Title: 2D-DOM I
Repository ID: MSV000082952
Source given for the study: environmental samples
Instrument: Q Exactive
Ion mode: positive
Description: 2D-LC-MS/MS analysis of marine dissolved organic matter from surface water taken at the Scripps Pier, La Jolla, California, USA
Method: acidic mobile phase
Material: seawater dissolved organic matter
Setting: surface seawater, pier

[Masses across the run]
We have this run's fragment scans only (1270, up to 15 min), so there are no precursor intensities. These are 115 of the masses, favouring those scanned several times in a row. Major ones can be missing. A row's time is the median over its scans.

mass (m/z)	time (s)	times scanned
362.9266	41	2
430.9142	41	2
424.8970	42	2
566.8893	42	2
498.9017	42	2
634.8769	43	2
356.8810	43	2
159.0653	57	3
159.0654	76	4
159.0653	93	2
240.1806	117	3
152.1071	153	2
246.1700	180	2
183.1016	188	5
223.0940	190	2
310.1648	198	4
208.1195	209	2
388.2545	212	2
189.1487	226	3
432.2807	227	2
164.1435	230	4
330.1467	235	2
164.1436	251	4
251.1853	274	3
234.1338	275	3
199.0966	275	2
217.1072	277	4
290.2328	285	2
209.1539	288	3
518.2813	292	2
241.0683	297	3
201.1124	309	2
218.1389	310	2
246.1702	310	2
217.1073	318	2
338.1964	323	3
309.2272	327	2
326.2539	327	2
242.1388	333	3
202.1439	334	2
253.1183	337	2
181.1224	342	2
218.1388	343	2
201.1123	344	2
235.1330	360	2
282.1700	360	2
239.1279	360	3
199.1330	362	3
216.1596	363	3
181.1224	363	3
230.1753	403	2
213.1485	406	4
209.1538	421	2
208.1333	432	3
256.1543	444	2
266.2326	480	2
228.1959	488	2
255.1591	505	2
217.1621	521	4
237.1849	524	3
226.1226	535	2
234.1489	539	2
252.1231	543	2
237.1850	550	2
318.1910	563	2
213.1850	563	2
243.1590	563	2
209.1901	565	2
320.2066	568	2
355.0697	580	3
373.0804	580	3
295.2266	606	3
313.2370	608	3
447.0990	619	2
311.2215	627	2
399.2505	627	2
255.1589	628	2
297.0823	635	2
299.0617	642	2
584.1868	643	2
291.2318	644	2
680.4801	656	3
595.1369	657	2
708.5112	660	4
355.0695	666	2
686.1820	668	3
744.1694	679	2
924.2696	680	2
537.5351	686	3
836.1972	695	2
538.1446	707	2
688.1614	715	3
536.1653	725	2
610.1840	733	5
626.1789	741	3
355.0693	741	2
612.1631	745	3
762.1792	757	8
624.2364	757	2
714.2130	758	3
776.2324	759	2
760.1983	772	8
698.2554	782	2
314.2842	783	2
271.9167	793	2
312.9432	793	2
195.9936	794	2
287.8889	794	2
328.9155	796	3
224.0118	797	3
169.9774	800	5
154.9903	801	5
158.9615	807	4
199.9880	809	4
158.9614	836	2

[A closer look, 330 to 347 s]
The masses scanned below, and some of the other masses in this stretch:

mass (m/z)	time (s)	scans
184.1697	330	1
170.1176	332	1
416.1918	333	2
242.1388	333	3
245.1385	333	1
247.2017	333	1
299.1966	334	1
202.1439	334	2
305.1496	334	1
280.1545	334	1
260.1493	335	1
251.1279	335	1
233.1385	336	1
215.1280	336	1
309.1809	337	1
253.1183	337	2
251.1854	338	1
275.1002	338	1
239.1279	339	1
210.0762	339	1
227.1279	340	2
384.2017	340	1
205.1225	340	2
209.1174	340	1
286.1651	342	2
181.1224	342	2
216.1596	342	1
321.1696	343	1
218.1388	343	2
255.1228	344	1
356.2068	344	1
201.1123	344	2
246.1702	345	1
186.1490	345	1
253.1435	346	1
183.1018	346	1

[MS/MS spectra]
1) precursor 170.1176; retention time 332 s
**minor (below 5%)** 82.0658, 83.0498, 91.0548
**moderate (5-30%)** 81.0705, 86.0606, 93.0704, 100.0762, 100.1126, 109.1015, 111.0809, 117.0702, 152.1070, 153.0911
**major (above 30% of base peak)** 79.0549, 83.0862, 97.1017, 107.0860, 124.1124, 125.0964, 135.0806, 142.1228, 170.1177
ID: Ion formula C9H16NO2+; adduct and structure open. Possibly formed in the source. Confidence 1.00.
Annotated peaks: m/z 79.0549 C6H7+ (C3H9NO2 lost); m/z 81.0705 C6H9+ (C3H7NO2 lost); m/z 83.0862 C6H11+ (C3H5NO2 lost); m/z 86.0606 C4H8NO+ (C5H8O lost); m/z 93.0704 C7H9+ (C2H7NO2 lost); m/z 97.1017 C7H13+ (C2H3NO2 lost); m/z 100.0762 C5H10NO+ (C4H6O lost); m/z 100.1126 C6H14N+ (C3H2O2 lost); m/z 107.0860 C8H11+ (CH5NO2 lost); m/z 109.1015 C8H13+ (CH3NO2 lost); m/z 111.0809 C7H11O+ (C2H5NO lost); m/z 117.0702 C9H9+ (2 H2O + NH3 lost); m/z 124.1124 C8H14N+ (CH2O2 lost); m/z 125.0964 C8H13O+ (CH3NO lost); m/z 135.0806 C9H11O+ (H2O + NH3 lost); m/z 142.1228 C8H16NO+ (CO lost); m/z 152.1070 C9H14NO+ (H2O lost); m/z 153.0911 C9H13O2+ (NH3 lost); m/z 170.1177 C9H16NO2+ (precursor)

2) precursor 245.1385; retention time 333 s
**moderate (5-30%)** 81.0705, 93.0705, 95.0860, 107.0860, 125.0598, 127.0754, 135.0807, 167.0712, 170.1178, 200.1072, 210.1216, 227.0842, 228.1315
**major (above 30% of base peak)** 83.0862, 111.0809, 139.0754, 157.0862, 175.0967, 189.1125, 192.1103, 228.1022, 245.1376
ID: Likely formula C12H20O5 ([M+H]+, ion C12H21O5+). Confidence 0.84.
Annotated peaks: m/z 81.0705 C6H9+ (C6H12O5 lost); m/z 83.0862 C6H11+ (C6H10O5 lost); m/z 93.0705 C7H9+ (C5H12O5 lost); m/z 95.0860 C7H11+ (C5H10O5 lost); m/z 107.0860 C8H11+ (C4H10O5 lost); m/z 111.0809 C7H11O+ (C5H10O4 lost); m/z 125.0598 C7H9O2+ (C5H12O3 lost); m/z 127.0754 C7H11O2+ (C5H10O3 lost); m/z 135.0807 C9H11O+; m/z 139.0754 C8H11O2+ (C4H10O3 lost); m/z 157.0862 C8H13O3+ (C4H8O2 lost); m/z 167.0712 C9H11O3+; m/z 175.0967 C8H15O4+ (C4H6O lost); m/z 189.1125 C9H17O4+ (C3H4O lost); m/z 245.1376 C12H21O5+ (precursor)

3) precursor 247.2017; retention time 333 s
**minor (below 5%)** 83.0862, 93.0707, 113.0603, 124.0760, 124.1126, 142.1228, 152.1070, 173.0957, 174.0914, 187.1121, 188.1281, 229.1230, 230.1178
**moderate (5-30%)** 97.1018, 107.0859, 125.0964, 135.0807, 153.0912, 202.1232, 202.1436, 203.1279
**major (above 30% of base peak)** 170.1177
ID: Ion formula probably C12H27N2O3+. Confidence 0.63.
Annotated peaks: m/z 97.1018 C7H13+ (C5H14N2O3 lost); m/z 107.0859 C8H11+; m/z 125.0964 C8H13O+; m/z 135.0807 C9H11O+; m/z 170.1177 C9H16NO2+; m/z 202.1436 C10H20NO3+ (C2H7N lost)

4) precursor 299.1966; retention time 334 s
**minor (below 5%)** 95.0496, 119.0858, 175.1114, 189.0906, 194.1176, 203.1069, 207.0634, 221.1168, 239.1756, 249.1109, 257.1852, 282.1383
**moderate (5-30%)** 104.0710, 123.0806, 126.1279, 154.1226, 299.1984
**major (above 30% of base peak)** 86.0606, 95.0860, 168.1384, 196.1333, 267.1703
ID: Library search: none. Formula candidates: C15H27N2O4+, score 0.66. Top candidate: [M+H]+ of C15H26N2O4. Under C15H27N2O4+: assigned ions: 267.1703 C14H23N2O3+, 221.1168 C13H17O3+, 196.1333 C11H18NO2+, 168.1384 C10H18NO+, 154.1226 C9H16NO+, 126.1279 C8H16N+, 123.0806 C8H11O+, 104.0710 C4H10NO2+, 95.0860 C7H11+, 86.0606 C4H8NO+. Neutral losses: CH4O to 267.1703.

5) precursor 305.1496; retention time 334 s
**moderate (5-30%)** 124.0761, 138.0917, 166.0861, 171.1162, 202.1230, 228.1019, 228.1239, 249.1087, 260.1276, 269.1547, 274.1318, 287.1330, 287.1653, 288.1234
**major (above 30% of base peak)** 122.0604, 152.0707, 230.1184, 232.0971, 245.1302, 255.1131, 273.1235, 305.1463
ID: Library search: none. No confident formula. Neutral losses: CH4O to 273.1235, CH3NO to 260.1276, C2H4O2 to 245.1302, C2H5NO2 to 230.1184. Small ions: 152.0707 C8H10NO2+, 138.0917 C8H12NO+, 124.0761 C7H10NO+, 122.0604 C7H8NO+.

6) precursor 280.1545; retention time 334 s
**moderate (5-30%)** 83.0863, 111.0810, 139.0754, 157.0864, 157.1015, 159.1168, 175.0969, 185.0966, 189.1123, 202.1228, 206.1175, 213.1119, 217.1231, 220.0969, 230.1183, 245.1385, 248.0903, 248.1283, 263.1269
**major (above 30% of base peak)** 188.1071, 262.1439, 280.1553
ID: Ion formula C15H22NO4+; adduct and structure open. Confidence 1.00.
Annotated peaks: m/z 83.0863 C6H11+ (C9H11NO4 lost); m/z 111.0810 C7H11O+ (C8H11NO3 lost); m/z 139.0754 C8H11O2+ (C7H11NO2 lost); m/z 157.0864 C8H13O3+ (C7H9NO lost); m/z 157.1015 C12H13+ (C3H9NO4 lost); m/z 159.1168 C12H15+ (C3H7NO4 lost); m/z 175.0969 C8H15O4+ (C7H7N lost); m/z 185.0966 C13H13O+; m/z 188.1071 C12H14NO+ (C3H8O3 lost); m/z 202.1228 C13H16NO+ (C2H6O3 lost); m/z 206.1175 C12H16NO2+ (C3H6O2 lost); m/z 213.1119 C11H17O4+ (C4H5N lost); m/z 217.1231 C14H17O2+ (CH5NO2 lost); m/z 220.0969 C12H14NO3+ (C3H8O lost); m/z 230.1183 C14H16NO2+; m/z 248.1283 C14H18NO3+ (CH4O lost); m/z 262.1439 C15H20NO3+ (H2O lost); m/z 280.1553 C15H22NO4+ (precursor)

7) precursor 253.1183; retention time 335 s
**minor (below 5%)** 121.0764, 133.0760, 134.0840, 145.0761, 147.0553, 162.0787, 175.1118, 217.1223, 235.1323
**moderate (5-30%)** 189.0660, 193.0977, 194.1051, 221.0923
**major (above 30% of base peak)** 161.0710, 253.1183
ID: Likely formula C12H16N2O4 ([M+H]+, ion C12H17N2O4+). Confidence 0.99.
Ranked candidates for C12H16N2O4 [M+H]+: methyl 3-[5-(3-methoxy-3-oxopropyl)pyrazin-2-yl]propanoate, COC(=O)CCc1cnc(CCC(=O)OC)cn1 (0.11); something else (0.89)
Annotated peaks: m/z 133.0760 C8H9N2+ (C4H8O4 lost); m/z 147.0553 C8H7N2O+ (C4H10O3 lost); m/z 161.0710 C9H9N2O+ (C3H8O3 lost); m/z 189.0660 C10H9N2O2+; m/z 193.0977 C10H13N2O2+ (C2H4O2 lost); m/z 194.1051 C10H14N2O2+•; m/z 221.0923 C11H13N2O3+ (CH4O lost); m/z 253.1183 C12H17N2O4+ (precursor)

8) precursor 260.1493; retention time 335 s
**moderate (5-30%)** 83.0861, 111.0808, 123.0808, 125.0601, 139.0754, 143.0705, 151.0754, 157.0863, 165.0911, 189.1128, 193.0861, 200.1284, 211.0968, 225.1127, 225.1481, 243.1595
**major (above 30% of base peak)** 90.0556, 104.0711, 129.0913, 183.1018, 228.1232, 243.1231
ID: Ion formula C12H22NO5+; adduct and structure open. Confidence 1.00.
Annotated peaks: m/z 83.0861 C6H11+ (C6H11NO5 lost); m/z 111.0808 C7H11O+ (C5H11NO4 lost); m/z 123.0808 C8H11O+ (C4H11NO4 lost); m/z 125.0601 C7H9O2+ (C5H13NO3 lost); m/z 129.0913 C7H13O2+ (C5H9NO3 lost); m/z 139.0754 C8H11O2+ (C4H11NO3 lost); m/z 143.0705 C7H11O3+ (C5H11NO2 lost); m/z 151.0754 C9H11O2+; m/z 157.0863 C8H13O3+ (C4H9NO2 lost); m/z 165.0911 C10H13O2+; m/z 183.1018 C10H15O3+ (C2H7NO2 lost); m/z 189.1128 C9H17O4+ (C3H5NO lost); m/z 193.0861 C11H13O3+; m/z 200.1284 C10H18NO3+ (C2H4O2 lost); m/z 211.0968 C11H15O4+; m/z 225.1127 C12H17O4+ (H2O + NH3 lost); m/z 228.1232 C11H18NO4+ (CH4O lost); m/z 243.1231 C12H19O5+ (NH3 lost)

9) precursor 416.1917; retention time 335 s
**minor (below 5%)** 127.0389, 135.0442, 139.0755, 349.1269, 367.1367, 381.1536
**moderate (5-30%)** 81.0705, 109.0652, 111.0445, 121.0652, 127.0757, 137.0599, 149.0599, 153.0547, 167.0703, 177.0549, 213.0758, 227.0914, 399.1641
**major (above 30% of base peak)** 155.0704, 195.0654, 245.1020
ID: Likely formula C19H26O9 ([M+NH4]+, ion C19H30NO9+). Confidence 0.99.
Annotated peaks: m/z 81.0705 C6H9+; m/z 109.0652 C7H9O+; m/z 111.0445 C6H7O2+; m/z 121.0652 C8H9O+; m/z 127.0757 C7H11O2+; m/z 135.0442 C8H7O2+; m/z 137.0599 C8H9O2+; m/z 149.0599 C9H9O2+; m/z 153.0547 C8H9O3+; m/z 155.0704 C8H11O3+; m/z 167.0703 C9H11O3+; m/z 177.0549 C10H9O3+; m/z 195.0654 C10H11O4+; m/z 213.0758 C10H13O5+; m/z 227.0914 C11H15O5+ (C8H15NO4 lost); m/z 245.1020 C11H17O6+ (C8H13NO3 lost); m/z 381.1536 C19H25O8+ (H2O + NH3 lost); m/z 399.1641 C19H27O9+ (NH3 lost)

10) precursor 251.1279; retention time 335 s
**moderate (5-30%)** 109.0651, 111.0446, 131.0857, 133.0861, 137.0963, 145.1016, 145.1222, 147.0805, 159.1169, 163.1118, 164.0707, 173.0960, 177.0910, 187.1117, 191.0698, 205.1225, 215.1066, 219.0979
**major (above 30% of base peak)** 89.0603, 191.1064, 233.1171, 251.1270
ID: Ion formula C14H19O4+; adduct and structure open. Possibly formed in the source. Confidence 0.92.
Annotated peaks: m/z 109.0651 C7H9O+ (C7H10O3 lost); m/z 111.0446 C6H7O2+ (C8H12O2 lost); m/z 131.0857 C10H11+ (C4H8O4 lost); m/z 137.0963 C9H13O+ (C5H6O3 lost); m/z 145.1016 C11H13+ (C3H6O4 lost); m/z 147.0805 C10H11O+ (C4H8O3 lost); m/z 159.1169 C12H15+ (C2H4O4 lost); m/z 163.1118 C11H15O+ (C3H4O3 lost); m/z 173.0960 C12H13O+ (C2H6O3 lost); m/z 177.0910 C11H13O2+ (C3H6O2 lost); m/z 187.1117 C13H15O+ (CH2O2 + H2O lost); m/z 191.0698 C11H11O3+ (C3H8O lost); m/z 191.1064 C12H15O2+ (C2H4O2 lost); m/z 205.1225 C13H17O2+ (CH2O2 lost); m/z 215.1066 C14H15O2+ (2 H2O lost); m/z 233.1171 C14H17O3+ (H2O lost); m/z 251.1270 C14H19O4+ (precursor)

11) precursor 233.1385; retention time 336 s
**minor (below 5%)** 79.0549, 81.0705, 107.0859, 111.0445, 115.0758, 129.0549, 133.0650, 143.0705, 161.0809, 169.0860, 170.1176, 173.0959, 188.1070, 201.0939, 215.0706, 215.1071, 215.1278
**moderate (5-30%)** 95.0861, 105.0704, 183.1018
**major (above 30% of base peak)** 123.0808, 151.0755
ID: Likely formula C11H20O5 ([M+H]+, ion C11H21O5+). Confidence 0.98.
Annotated peaks: m/z 95.0861 C7H11+ (C4H10O5 lost); m/z 105.0704 C8H9+; m/z 123.0808 C8H11O+; m/z 133.0650 C9H9O+; m/z 151.0755 C9H11O2+; m/z 183.1018 C10H15O3+

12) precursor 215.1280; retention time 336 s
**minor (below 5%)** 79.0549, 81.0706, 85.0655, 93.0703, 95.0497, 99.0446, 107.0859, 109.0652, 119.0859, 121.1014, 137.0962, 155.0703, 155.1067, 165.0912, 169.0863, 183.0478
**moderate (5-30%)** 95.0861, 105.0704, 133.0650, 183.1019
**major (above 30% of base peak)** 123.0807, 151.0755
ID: Elutes with scan 11, and the two masses fit one molecule, C11H20O5, as [M+H]+ there and [M+H-H2O]+ here. The ion is then C11H19O4+.
Annotated peaks: m/z 95.0861 C7H11+ (C4H8O4 lost); m/z 105.0704 C8H9+; m/z 123.0807 C8H11O+ (C3H8O3 lost); m/z 133.0650 C9H9O+; m/z 151.0755 C9H11O2+; m/z 165.0912 C10H13O2+; m/z 183.1019 C10H15O3+ (CH4O lost)

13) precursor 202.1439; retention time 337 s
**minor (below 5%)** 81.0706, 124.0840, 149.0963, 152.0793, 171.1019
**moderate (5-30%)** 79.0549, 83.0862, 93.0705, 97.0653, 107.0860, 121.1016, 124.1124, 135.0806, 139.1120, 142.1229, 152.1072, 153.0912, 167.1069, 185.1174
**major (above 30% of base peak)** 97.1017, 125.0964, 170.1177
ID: Ion formula C10H20NO3+; adduct and structure open. Confidence 1.00. Likely class: Fatty Acyls.
Annotated peaks: m/z 79.0549 C6H7+; m/z 83.0862 C6H11+ (C4H9NO3 lost); m/z 93.0705 C7H9+; m/z 97.0653 C6H9O+ (C4H11NO2 lost); m/z 97.1017 C7H13+ (C3H7NO3 lost); m/z 107.0860 C8H11+; m/z 121.1016 C9H13+; m/z 124.1124 C8H14N+ (C2H6O3 lost); m/z 125.0964 C8H13O+ (C2H7NO2 lost); m/z 135.0806 C9H11O+; m/z 139.1120 C9H15O+ (CH5NO2 lost); m/z 142.1229 C8H16NO+ (C2H4O2 lost); m/z 152.1072 C9H14NO+; m/z 153.0912 C9H13O2+; m/z 167.1069 C10H15O2+ (H2O + NH3 lost); m/z 170.1177 C9H16NO2+ (CH4O lost); m/z 185.1174 C10H17O3+ (NH3 lost)

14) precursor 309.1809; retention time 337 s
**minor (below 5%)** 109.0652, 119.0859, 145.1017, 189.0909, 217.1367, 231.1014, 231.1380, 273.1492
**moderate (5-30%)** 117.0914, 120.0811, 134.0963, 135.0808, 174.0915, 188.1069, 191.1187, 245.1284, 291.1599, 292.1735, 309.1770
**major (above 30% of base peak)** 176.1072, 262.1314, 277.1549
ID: Best formula C16H24N2O4 as [M+H]+; not identified further.
Annotated peaks: m/z 109.0652 C7H9O+; m/z 117.0914 C6H13O2+ (C10H12N2O2 lost); m/z 120.0811 C8H10N+ (C8H15NO4 lost); m/z 134.0963 C9H12N+ (C7H13NO4 lost); m/z 135.0808 C9H11O+ (C7H14N2O3 lost); m/z 174.0915 C11H12NO+ (C5H13NO3 lost); m/z 176.1072 C11H14NO+ (C5H11NO3 lost); m/z 188.1069 C12H14NO+ (C4H11NO3 lost); m/z 191.1187 C11H15N2O+ (C5H10O3 lost); m/z 245.1284 C14H17N2O2+; m/z 262.1314 C14H18N2O3+•; m/z 277.1549 C15H21N2O3+ (CH4O lost)

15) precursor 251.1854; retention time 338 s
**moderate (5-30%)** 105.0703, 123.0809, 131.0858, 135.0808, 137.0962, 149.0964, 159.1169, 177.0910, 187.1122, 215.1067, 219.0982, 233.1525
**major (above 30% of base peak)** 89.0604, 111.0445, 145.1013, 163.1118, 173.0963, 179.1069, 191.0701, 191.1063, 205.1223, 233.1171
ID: Ion formula probably C12H27O5+. Much of the strong signal is not assigned to this ion.

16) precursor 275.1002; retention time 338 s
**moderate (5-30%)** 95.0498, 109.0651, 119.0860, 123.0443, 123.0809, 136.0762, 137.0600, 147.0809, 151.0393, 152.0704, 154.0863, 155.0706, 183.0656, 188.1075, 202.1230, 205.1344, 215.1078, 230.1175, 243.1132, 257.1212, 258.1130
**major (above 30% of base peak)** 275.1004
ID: Comes out with scan 7, and together they fit one molecule, C12H16N2O4, as [M+H]+ there and [M+Na]+ here. The ion is then C12H16N2NaO4+.
Annotated peaks: m/z 95.0498 C6H7O+ (C6H9N2NaO3 lost); m/z 109.0651 C7H9O+ (C5H7N2NaO3 lost); m/z 119.0860 C9H11+ (C3H5N2NaO4 lost); m/z 123.0443 C7H7O2+ (C5H9N2NaO2 lost); m/z 123.0809 C8H11O+ (C4H5N2NaO3 lost); m/z 136.0762 C8H10NO+ (C4H6NNaO3 lost); m/z 137.0600 C8H9O2+ (C4H7N2NaO2 lost); m/z 147.0809 C10H11O+ (C2H5N2NaO3 lost); m/z 151.0393 C8H7O3+ (C4H9N2NaO lost); m/z 152.0704 C8H10NO2+ (C4H6NNaO2 lost); m/z 154.0863 C8H12NO2+ (C4H4NNaO2 lost); m/z 155.0706 C8H11O3+ (C4H5N2NaO lost); m/z 183.0656 C9H11O4+ (C3H5N2Na lost); m/z 188.1075 C12H14NO+ (H2NNaO3 lost); m/z 275.1004 C12H16N2NaO4+ (precursor)

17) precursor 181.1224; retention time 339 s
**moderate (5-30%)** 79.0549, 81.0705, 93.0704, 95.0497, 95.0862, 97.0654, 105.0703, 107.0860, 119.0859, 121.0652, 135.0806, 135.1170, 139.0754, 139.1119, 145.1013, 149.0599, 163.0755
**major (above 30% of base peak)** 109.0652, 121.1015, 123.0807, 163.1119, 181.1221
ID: Ion formula C11H17O2+; adduct and structure open. Possibly formed in the source. Confidence 1.00.
Annotated peaks: m/z 79.0549 C6H7+ (C5H10O2 lost); m/z 81.0705 C6H9+ (C5H8O2 lost); m/z 93.0704 C7H9+ (C4H8O2 lost); m/z 95.0497 C6H7O+ (C5H10O lost); m/z 95.0862 C7H11+ (C4H6O2 lost); m/z 97.0654 C6H9O+ (C5H8O lost); m/z 105.0703 C8H9+ (C3H8O2 lost); m/z 107.0860 C8H11+ (C3H6O2 lost); m/z 109.0652 C7H9O+ (C4H8O lost); m/z 119.0859 C9H11+ (C2H6O2 lost); m/z 121.0652 C8H9O+ (C3H8O lost); m/z 121.1015 C9H13+ (C2H4O2 lost); m/z 123.0807 C8H11O+ (C3H6O lost); m/z 135.0806 C9H11O+ (C2H6O lost); m/z 135.1170 C10H15+ (CH2O2 lost); m/z 139.0754 C8H11O2+ (C3H6 lost); m/z 139.1119 C9H15O+ (C2H2O lost); m/z 145.1013 C11H13+ (2 H2O lost); m/z 163.1119 C11H15O+ (H2O lost); m/z 181.1221 C11H17O2+ (precursor)

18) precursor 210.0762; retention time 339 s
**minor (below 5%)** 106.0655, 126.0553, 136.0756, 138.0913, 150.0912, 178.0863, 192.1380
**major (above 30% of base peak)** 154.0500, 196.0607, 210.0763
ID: Ion formula C10H12NO4+; adduct and structure open. Confidence 1.00.
Annotated peaks: m/z 154.0500 C7H8NO3+ (C3H4O lost); m/z 196.0607 C9H10NO4+ (CH2 lost); m/z 210.0763 C10H12NO4+ (precursor)

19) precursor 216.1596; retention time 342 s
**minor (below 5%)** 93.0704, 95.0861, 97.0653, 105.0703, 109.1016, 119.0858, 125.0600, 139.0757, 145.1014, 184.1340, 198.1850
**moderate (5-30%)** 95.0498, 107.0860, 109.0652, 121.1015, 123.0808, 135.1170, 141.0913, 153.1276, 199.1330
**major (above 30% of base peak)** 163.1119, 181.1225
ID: Likely formula C11H18O3 ([M+NH4]+, ion C11H22NO3+). Confidence 0.96.
Ranked candidates for C11H18O3 [M+NH4]+: 5-(6-oxoheptyl)oxolan-2-one, CC(=O)CCCCCC1CCC(=O)O1 (0.30); undecane-2,5,10-trione, CC(=O)CCCCC(=O)CCC(C)=O (0.12); CC(=O)CCCCC1OC(=O)CC1C (in silico) (0.04); something else (0.54)
Annotated peaks: m/z 95.0498 C6H7O+; m/z 95.0861 C7H11+ (C4H11NO3 lost); m/z 107.0860 C8H11+; m/z 109.0652 C7H9O+; m/z 121.1015 C9H13+; m/z 123.0808 C8H11O+; m/z 135.1170 C10H15+; m/z 141.0913 C8H13O2+ (C3H9NO lost); m/z 145.1014 C11H13+; m/z 153.1276 C10H17O+ (CH5NO2 lost); m/z 163.1119 C11H15O+ (2 H2O + NH3 lost); m/z 181.1225 C11H17O2+ (H2O + NH3 lost); m/z 199.1330 C11H19O3+ (NH3 lost)

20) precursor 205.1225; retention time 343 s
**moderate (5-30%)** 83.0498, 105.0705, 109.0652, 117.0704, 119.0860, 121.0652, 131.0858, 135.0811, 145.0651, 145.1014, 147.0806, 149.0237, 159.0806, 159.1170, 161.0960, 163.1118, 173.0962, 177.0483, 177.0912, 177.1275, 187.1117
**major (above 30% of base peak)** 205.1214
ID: Ion formula C13H17O2+; adduct and structure open. Confidence 1.00.
Annotated peaks: m/z 83.0498 C5H7O+ (C8H10O lost); m/z 105.0705 C8H9+ (C5H8O2 lost); m/z 109.0652 C7H9O+ (C6H8O lost); m/z 117.0704 C9H9+ (C4H8O2 lost); m/z 119.0860 C9H11+ (C4H6O2 lost); m/z 121.0652 C8H9O+ (C5H8O lost); m/z 131.0858 C10H11+ (C3H6O2 lost); m/z 135.0811 C9H11O+ (C4H6O lost); m/z 145.0651 C10H9O+ (C3H8O lost); m/z 145.1014 C11H13+ (C2H4O2 lost); m/z 147.0806 C10H11O+ (C3H6O lost); m/z 159.0806 C11H11O+ (C2H6O lost); m/z 159.1170 C12H15+ (CH2O2 lost); m/z 161.0960 C11H13O+ (C2H4O lost); m/z 163.1118 C11H15O+ (C2H2O lost); m/z 173.0962 C12H13O+ (CH4O lost); m/z 177.0912 C11H13O2+ (C2H4 lost); m/z 177.1275 C12H17O+ (CO lost); m/z 187.1117 C13H15O+ (H2O lost); m/z 205.1214 C13H17O2+ (precursor)

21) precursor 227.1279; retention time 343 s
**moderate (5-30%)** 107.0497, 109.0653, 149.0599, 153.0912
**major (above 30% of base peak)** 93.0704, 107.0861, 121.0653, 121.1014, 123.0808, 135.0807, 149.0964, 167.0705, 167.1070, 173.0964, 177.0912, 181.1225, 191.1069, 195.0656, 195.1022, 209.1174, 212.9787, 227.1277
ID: Likely formula C12H18O4 ([M+H]+, ion C12H19O4+). Confidence 0.88.
Annotated peaks: m/z 93.0704 C7H9+ (C5H10O4 lost); m/z 107.0497 C7H7O+ (C5H12O3 lost); m/z 107.0861 C8H11+ (C4H8O4 lost); m/z 109.0653 C7H9O+ (C5H10O3 lost); m/z 121.0653 C8H9O+ (C4H10O3 lost); m/z 121.1014 C9H13+ (C3H6O4 lost); m/z 123.0808 C8H11O+ (C4H8O3 lost); m/z 135.0807 C9H11O+ (C3H8O3 lost); m/z 149.0599 C9H9O2+; m/z 149.0964 C10H13O+ (C2H6O3 lost); m/z 153.0912 C9H13O2+ (C3H6O2 lost); m/z 167.0705 C9H11O3+ (C3H8O lost); m/z 167.1070 C10H15O2+ (C2H4O2 lost); m/z 173.0964 C12H13O+ (3 H2O lost); m/z 177.0912 C11H13O2+; m/z 181.1225 C11H17O2+ (CH2O2 lost); m/z 191.1069 C12H15O2+ (2 H2O lost); m/z 195.1022 C11H15O3+ (CH4O lost); m/z 209.1174 C12H17O3+ (H2O lost); m/z 227.1277 C12H19O4+ (precursor)

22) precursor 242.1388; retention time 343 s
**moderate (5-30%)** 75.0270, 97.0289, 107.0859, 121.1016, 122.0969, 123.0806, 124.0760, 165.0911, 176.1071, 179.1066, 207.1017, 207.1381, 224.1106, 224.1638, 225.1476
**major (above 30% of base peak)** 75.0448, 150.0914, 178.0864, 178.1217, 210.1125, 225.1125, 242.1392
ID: Likely formula C12H19NO4 ([M+H]+, ion C12H20NO4+). Confidence 0.84.
Annotated peaks: m/z 75.0448 C3H7O2+ (C9H13NO2 lost); m/z 97.0289 C5H5O2+ (C7H15NO2 lost); m/z 107.0859 C8H11+ (C4H9NO4 lost); m/z 121.1016 C9H13+ (C3H7NO4 lost); m/z 122.0969 C8H12N+ (C4H8O4 lost); m/z 123.0806 C8H11O+ (C4H9NO3 lost); m/z 124.0760 C7H10NO+ (C5H10O3 lost); m/z 150.0914 C9H12NO+ (C3H8O3 lost); m/z 165.0911 C10H13O2+ (C2H7NO2 lost); m/z 176.1071 C11H14NO+; m/z 178.0864 C10H12NO2+; m/z 179.1066 C11H15O2+ (CH5NO2 lost); m/z 207.1017 C12H15O3+ (H2O + NH3 lost); m/z 210.1125 C11H16NO3+ (CH4O lost); m/z 225.1125 C12H17O4+ (NH3 lost); m/z 242.1392 C12H20NO4+ (precursor)

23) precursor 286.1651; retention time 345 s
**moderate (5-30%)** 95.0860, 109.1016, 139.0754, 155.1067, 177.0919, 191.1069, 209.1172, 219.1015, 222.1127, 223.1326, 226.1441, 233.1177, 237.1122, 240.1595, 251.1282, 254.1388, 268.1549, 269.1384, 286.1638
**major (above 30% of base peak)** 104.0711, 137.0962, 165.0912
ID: Ion formula C14H24NO5+; adduct and structure open. Confidence 0.99.
Annotated peaks: m/z 95.0860 C7H11+ (C7H13NO5 lost); m/z 104.0711 C4H10NO2+ (C10H14O3 lost); m/z 109.1016 C8H13+ (C6H11NO5 lost); m/z 137.0962 C9H13O+ (C5H11NO4 lost); m/z 139.0754 C8H11O2+ (C6H13NO3 lost); m/z 155.1067 C9H15O2+ (C5H9NO3 lost); m/z 165.0912 C10H13O2+ (C4H11NO3 lost); m/z 177.0919 C11H13O2+; m/z 191.1069 C12H15O2+; m/z 209.1172 C12H17O3+ (C2H7NO2 lost); m/z 219.1015 C13H15O3+; m/z 222.1127 C12H16NO3+; m/z 223.1326 C13H19O3+ (CH5NO2 lost); m/z 226.1441 C12H20NO3+ (C2H4O2 lost); m/z 233.1177 C14H17O3+ (2 H2O + NH3 lost); m/z 237.1122 C13H17O4+; m/z 240.1595 C13H22NO3+ (CH2O2 lost); m/z 251.1282 C14H19O4+ (H2O + NH3 lost); m/z 254.1388 C13H20NO4+ (CH4O lost); m/z 268.1549 C14H22NO4+ (H2O lost); m/z 269.1384 C14H21O5+ (NH3 lost); m/z 286.1638 C14H24NO5+ (precursor)

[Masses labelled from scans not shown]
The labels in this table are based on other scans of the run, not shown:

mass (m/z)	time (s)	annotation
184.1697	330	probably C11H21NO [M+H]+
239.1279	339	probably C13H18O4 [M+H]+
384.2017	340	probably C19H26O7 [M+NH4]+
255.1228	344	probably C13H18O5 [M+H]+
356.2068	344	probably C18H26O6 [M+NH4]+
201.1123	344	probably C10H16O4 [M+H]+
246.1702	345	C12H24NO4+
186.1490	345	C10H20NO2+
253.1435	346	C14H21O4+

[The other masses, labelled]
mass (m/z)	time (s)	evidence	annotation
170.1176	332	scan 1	C9H16NO2+
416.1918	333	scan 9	probably C19H26O9 [M+NH4]+
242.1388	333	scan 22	probably C12H19NO4 [M+H]+
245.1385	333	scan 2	probably C12H20O5 [M+H]+
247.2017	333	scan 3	tentatively C12H27N2O3+
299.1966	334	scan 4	not assigned
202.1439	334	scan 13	C10H20NO3+
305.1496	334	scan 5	not assigned
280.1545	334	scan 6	C15H22NO4+
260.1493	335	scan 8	C12H22NO5+
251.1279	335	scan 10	probably C14H19O4+
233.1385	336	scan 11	probably C11H20O5 [M+H]+
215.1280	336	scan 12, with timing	probably [M+H-H2O]+ of the molecule that gives 233.1385 (C11H20O5)
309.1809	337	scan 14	probably C16H24N2O4 [M+H]+
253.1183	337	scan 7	probably C12H16N2O4 [M+H]+
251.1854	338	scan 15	tentatively C12H27O5+ (the spectrum may be mixed)
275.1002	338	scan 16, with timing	probably [M+Na]+ of the molecule that gives 253.1183 (C12H16N2O4)
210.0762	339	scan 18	C10H12NO4+
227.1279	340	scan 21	probably C12H18O4 [M+H]+
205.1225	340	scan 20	C13H17O2+
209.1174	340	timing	probably [M+H-H2O]+ of the molecule that gives 227.1279 (C12H18O4)
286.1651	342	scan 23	C14H24NO5+
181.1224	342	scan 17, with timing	probably [M+H-H2O]+ of the molecule that gives 216.1596 (C11H18O3)
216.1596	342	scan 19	probably C11H18O3 [M+NH4]+
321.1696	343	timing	probably [M+H-H2O]+ of the molecule that gives 356.2068 (C18H26O6)
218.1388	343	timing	probably [M+NH4]+ of the molecule that gives 201.1123 (C10H16O4)
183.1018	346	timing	probably [M+H-H2O]+ of the molecule that gives 201.1123 (C10H16O4)

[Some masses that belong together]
- At 336 s, 2 masses probably come from one molecule, C11H20O5: 233.1385 [M+H]+ and 215.1280 [M+H-H2O]+.
- At 337 s, 2 masses probably come from one molecule, C12H16N2O4: 253.1183 [M+H]+ and 275.1002 [M+Na]+.
- At 340 s, 2 masses probably come from one molecule, C12H18O4: 227.1279 [M+H]+ and 209.1174 [M+H-H2O]+.
- At 342 s, 2 masses probably come from one molecule, C11H18O3: 216.1596 [M+NH4]+ and 181.1224 [M+H-H2O]+.
- At 344 s, 2 masses probably come from one molecule, C18H26O6: 356.2068 [M+NH4]+ and 321.1696 [M+H-H2O]+.
- At 344 s, 3 masses probably come from one molecule, C10H16O4: 201.1123 [M+H]+, 218.1388 [M+NH4]+ and 183.1018 [M+H-H2O]+.